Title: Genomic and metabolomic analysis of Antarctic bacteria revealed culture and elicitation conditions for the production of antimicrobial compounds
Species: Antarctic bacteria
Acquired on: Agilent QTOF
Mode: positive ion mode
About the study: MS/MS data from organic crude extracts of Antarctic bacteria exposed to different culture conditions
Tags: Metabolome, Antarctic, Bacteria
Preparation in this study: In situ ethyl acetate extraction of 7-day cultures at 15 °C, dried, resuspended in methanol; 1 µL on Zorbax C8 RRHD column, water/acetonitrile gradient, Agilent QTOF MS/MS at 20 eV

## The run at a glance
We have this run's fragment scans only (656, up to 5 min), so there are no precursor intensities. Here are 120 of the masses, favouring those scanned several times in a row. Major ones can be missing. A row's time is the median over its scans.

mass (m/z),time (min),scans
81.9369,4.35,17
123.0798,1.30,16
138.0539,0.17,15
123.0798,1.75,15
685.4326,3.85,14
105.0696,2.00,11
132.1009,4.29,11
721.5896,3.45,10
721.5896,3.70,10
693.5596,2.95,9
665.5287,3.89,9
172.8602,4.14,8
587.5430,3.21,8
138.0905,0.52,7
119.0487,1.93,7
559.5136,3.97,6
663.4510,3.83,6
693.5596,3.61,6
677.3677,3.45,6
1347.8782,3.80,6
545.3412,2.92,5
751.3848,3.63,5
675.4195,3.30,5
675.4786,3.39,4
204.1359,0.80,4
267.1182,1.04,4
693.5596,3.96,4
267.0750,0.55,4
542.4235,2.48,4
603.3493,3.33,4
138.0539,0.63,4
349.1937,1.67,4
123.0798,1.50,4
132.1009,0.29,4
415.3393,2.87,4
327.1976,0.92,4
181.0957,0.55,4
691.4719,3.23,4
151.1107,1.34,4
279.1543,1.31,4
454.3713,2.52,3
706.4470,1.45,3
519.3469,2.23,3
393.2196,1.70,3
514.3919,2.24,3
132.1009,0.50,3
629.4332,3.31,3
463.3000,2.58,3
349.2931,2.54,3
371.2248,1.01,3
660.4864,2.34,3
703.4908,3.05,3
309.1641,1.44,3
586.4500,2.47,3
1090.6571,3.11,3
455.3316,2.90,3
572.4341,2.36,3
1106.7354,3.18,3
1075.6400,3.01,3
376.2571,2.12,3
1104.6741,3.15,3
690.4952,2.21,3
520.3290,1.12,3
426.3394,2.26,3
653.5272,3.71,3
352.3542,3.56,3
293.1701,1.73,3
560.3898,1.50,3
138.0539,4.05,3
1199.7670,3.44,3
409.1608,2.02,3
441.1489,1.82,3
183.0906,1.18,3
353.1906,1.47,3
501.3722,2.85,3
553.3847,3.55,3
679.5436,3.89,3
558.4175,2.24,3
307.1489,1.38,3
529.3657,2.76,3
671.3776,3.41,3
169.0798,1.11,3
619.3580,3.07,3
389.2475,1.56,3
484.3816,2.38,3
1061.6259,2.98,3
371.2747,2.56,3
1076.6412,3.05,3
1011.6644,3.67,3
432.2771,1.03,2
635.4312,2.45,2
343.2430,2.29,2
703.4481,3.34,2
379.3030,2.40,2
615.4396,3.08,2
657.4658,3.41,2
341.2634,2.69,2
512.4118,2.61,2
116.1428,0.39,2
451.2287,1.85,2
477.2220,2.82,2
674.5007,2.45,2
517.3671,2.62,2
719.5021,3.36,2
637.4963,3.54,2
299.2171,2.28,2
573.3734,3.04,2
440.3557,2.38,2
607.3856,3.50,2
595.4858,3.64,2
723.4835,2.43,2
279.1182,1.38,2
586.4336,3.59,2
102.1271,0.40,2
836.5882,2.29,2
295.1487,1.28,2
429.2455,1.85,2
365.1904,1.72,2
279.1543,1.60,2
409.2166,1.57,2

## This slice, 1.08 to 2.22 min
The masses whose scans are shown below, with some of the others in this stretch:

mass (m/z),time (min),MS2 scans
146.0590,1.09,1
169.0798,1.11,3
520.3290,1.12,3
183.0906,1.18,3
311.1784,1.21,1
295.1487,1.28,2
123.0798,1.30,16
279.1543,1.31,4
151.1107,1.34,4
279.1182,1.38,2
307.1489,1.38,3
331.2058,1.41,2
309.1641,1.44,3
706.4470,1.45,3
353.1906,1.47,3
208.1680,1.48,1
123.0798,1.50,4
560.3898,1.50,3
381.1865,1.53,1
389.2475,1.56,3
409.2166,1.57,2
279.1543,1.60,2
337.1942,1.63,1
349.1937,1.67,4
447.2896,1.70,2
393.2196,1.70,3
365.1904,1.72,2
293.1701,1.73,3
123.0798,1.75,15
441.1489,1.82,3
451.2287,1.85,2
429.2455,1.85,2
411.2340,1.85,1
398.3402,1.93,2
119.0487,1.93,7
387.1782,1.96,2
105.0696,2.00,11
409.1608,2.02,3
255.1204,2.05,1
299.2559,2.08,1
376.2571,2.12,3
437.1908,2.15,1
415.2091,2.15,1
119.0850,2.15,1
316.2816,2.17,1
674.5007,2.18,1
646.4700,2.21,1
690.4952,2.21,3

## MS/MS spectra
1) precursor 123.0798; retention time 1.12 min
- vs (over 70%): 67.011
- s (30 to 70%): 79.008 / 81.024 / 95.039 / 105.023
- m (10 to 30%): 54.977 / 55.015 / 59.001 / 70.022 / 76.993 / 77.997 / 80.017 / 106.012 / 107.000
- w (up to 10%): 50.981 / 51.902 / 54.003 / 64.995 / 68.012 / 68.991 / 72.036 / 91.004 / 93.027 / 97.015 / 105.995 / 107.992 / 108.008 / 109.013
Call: Ion formula C8H11O+; adduct and structure open. A better scan would help confirm this.

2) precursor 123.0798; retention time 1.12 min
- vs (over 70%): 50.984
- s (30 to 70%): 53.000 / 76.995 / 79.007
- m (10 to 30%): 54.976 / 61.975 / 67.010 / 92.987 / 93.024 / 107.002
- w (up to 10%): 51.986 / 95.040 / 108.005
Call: Ion formula C8H11O+; adduct and structure open. A better scan would help confirm this. Some main peaks are unassigned, so the spectrum may be mixed.

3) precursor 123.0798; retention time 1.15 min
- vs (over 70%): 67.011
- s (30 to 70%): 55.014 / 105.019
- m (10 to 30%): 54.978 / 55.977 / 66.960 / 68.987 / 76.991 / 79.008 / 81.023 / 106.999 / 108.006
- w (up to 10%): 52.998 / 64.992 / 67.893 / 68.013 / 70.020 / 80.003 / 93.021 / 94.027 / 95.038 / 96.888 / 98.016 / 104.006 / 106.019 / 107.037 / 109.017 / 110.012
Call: Ion formula C8H11O+; adduct and structure open. A better scan would help confirm this. Some main peaks are unassigned, so the spectrum may be mixed.

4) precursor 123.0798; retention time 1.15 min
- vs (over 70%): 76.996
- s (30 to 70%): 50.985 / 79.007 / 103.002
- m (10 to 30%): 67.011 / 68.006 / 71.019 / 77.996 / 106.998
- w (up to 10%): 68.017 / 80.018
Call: Ion formula C8H11O+; adduct and structure open. A better scan would help confirm this. Some main peaks are unassigned, so the spectrum may be mixed.

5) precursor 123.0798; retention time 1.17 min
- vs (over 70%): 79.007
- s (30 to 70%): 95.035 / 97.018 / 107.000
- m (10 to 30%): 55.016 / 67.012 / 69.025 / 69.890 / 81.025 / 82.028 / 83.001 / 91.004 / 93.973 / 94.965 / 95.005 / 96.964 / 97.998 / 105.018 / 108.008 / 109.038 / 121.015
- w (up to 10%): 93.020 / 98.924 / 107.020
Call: Ion formula C8H11O+; adduct and structure open. A better scan would help confirm this.

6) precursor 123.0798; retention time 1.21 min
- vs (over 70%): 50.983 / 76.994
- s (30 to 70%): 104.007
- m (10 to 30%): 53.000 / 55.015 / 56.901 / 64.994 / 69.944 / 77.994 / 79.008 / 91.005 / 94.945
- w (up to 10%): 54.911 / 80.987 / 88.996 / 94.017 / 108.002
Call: Ion formula C8H11O+; adduct and structure open. A better scan would help confirm this. Some main peaks are unassigned, so the spectrum may be mixed.

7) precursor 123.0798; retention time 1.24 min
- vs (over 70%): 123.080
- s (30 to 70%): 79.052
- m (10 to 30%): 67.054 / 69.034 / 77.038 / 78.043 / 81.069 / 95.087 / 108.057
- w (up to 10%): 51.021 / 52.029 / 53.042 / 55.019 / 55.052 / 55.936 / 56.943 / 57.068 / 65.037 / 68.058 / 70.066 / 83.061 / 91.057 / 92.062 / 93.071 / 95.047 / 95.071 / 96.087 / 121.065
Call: Ion formula C8H11O+; adduct and structure open. Confidence 0.98.
Annotated peaks: 55.019 C3H3O+; 57.068 C4H9+; 65.037 C5H5+; 67.054 C5H7+; 69.034 C4H5O+; 77.038 C6H5+; 79.052 C6H7+; 81.069 C6H9+; 93.071 C7H9+; 95.087 C7H11+; 123.080 C8H11O+ precursor

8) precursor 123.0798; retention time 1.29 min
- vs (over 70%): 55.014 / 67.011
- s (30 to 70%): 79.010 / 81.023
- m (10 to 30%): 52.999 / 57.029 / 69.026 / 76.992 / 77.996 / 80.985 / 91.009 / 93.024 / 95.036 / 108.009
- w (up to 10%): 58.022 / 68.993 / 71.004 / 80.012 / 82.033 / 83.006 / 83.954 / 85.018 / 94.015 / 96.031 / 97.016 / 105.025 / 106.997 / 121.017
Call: Ion formula C8H11O+; adduct and structure open. A better scan would help confirm this. Some main peaks are unassigned, so the spectrum may be mixed.

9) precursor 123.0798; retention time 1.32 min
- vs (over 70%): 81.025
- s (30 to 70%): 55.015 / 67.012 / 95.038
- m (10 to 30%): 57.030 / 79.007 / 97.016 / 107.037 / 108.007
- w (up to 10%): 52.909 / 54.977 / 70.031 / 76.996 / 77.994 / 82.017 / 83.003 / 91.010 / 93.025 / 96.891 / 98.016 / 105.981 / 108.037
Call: Tentative composition C8H11O+.

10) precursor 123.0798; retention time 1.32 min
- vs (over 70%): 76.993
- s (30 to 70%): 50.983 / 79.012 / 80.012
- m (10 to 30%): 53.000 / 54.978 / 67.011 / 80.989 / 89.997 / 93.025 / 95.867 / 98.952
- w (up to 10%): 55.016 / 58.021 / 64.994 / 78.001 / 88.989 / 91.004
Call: Ion formula C8H11O+; adduct and structure open. A better scan would help confirm this. Some main peaks are unassigned, so the spectrum may be mixed.

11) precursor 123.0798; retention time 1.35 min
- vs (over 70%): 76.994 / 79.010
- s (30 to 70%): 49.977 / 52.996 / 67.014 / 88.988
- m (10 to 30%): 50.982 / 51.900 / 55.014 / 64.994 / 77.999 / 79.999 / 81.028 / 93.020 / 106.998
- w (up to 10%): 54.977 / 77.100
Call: Tentative composition C8H11O+. A better scan would help confirm this. Some main peaks are unassigned, so the spectrum may be mixed.

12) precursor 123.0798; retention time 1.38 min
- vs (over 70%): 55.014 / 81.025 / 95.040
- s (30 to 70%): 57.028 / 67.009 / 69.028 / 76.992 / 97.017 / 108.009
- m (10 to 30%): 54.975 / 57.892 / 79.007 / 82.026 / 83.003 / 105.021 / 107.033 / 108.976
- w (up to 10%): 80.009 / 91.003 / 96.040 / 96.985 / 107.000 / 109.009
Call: Tentative composition C8H11O+.

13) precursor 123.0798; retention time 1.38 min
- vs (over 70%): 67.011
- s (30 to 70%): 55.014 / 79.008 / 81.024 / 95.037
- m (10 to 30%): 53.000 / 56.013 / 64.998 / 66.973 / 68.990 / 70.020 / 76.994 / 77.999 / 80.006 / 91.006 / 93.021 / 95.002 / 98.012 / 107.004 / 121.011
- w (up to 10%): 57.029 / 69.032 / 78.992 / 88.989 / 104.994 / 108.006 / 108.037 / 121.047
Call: Tentative composition C8H11O+. A better scan would help confirm this. Some main peaks are unassigned, so the spectrum may be mixed.

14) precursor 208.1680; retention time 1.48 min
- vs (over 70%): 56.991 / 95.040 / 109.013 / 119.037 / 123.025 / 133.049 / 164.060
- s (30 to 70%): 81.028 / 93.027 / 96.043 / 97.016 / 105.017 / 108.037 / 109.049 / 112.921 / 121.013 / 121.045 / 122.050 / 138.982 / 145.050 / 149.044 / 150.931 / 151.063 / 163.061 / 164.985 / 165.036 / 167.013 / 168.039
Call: Tentative composition C13H22NO+. A better scan would help confirm this. Some main peaks are unassigned, so the spectrum may be mixed.

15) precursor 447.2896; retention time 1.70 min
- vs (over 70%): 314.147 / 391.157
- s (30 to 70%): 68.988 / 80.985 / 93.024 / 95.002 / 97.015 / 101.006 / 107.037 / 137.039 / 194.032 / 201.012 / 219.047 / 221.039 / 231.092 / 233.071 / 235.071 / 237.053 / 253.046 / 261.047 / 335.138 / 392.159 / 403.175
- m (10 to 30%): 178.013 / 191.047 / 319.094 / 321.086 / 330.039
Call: Ion formula C21H44NaO8+; adduct and structure open. Another ion of the same compound would help confirm this.

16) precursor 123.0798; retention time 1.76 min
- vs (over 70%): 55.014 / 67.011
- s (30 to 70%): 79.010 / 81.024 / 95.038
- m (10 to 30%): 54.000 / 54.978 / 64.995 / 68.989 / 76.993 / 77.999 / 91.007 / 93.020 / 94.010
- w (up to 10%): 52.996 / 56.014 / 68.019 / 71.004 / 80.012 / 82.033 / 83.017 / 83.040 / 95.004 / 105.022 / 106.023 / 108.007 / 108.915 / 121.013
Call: Tentative composition C8H11O+. A better scan would help confirm this. Some main peaks are unassigned, so the spectrum may be mixed.

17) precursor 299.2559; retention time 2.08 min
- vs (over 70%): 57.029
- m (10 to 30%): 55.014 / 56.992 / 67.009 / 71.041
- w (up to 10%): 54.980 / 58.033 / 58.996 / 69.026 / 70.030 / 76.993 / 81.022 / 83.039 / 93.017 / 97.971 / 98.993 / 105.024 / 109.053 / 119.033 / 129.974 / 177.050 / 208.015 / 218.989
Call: Tentative composition C18H35O3+. Some main peaks are unassigned, so the spectrum may be mixed.

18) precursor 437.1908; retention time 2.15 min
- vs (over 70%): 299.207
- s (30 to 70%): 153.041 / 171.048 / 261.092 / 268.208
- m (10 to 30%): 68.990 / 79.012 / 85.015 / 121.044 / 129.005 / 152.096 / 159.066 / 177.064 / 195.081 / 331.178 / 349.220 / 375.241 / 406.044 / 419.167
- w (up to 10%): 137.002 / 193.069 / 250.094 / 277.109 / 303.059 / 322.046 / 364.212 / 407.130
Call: Tentative composition C24H30NaO6+. Another ion of the same compound would help confirm this.

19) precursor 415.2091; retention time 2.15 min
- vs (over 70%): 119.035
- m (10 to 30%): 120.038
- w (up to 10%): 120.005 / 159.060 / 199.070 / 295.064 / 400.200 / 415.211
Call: Tentative composition C24H31O6+. A better scan would help confirm this. Confidence 0.75.
Annotated peaks: 119.035 C4H7O4+; 415.211 C24H31O6+ precursor

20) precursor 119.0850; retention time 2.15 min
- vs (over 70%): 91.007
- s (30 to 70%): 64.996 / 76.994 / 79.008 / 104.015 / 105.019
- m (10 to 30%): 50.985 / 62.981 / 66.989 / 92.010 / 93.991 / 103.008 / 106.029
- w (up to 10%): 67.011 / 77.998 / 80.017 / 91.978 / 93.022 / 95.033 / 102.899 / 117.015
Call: Tentative composition C9H11+. A better scan would help confirm this. Some main peaks are unassigned, so the spectrum may be mixed.

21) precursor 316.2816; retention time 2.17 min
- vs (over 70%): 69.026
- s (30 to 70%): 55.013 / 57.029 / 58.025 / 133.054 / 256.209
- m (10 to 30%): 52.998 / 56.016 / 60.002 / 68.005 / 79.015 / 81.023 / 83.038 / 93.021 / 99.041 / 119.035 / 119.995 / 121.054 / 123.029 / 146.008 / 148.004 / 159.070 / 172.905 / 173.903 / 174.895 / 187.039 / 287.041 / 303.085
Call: Tentative composition C18H38NO3+. A better scan would help confirm this. Some main peaks are unassigned, so the spectrum may be mixed.

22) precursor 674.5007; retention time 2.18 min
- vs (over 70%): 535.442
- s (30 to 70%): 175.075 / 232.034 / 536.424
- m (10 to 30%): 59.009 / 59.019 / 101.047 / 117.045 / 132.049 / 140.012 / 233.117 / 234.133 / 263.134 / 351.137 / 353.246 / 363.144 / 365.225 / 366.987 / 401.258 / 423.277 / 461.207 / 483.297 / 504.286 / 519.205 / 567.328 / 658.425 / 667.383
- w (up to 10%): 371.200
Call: Tentative composition C33H72NO12+. A better scan would help confirm this.

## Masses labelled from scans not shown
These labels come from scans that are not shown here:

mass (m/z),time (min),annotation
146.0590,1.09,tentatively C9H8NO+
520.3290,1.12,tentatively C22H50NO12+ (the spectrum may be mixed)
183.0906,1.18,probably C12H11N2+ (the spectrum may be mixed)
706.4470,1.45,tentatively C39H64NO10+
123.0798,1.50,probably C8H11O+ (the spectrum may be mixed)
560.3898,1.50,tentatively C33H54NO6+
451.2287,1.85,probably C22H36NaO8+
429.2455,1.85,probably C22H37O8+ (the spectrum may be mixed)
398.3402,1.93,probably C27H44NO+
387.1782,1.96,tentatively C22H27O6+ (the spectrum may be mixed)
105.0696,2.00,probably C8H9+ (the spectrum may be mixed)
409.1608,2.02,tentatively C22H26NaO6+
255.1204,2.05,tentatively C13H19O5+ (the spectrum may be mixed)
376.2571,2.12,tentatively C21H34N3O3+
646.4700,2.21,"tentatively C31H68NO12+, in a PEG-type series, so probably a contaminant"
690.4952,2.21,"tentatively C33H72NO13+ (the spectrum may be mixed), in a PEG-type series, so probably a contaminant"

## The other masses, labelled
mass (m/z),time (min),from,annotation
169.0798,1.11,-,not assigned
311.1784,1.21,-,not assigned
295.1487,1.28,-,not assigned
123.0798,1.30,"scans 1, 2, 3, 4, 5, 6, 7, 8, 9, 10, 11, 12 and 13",probably C8H11O+
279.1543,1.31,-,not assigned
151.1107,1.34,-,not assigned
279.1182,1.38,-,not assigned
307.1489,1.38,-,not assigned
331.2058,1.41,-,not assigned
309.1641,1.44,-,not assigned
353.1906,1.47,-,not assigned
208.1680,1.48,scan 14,tentatively C13H22NO+ (the spectrum may be mixed)
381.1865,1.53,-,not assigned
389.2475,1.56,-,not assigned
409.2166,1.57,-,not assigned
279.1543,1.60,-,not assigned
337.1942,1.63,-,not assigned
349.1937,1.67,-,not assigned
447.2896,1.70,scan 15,probably C21H44NaO8+
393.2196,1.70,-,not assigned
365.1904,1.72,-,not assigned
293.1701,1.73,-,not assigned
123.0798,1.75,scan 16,tentatively C8H11O+ (the spectrum may be mixed)
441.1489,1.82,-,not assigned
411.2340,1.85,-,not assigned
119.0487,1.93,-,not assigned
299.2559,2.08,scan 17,tentatively C18H35O3+ (the spectrum may be mixed)
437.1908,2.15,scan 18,tentatively C24H30NaO6+
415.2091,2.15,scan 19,tentatively C24H31O6+
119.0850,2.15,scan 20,tentatively C9H11+ (the spectrum may be mixed)
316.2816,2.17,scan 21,tentatively C18H38NO3+ (the spectrum may be mixed)
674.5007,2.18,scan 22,tentatively C33H72NO12+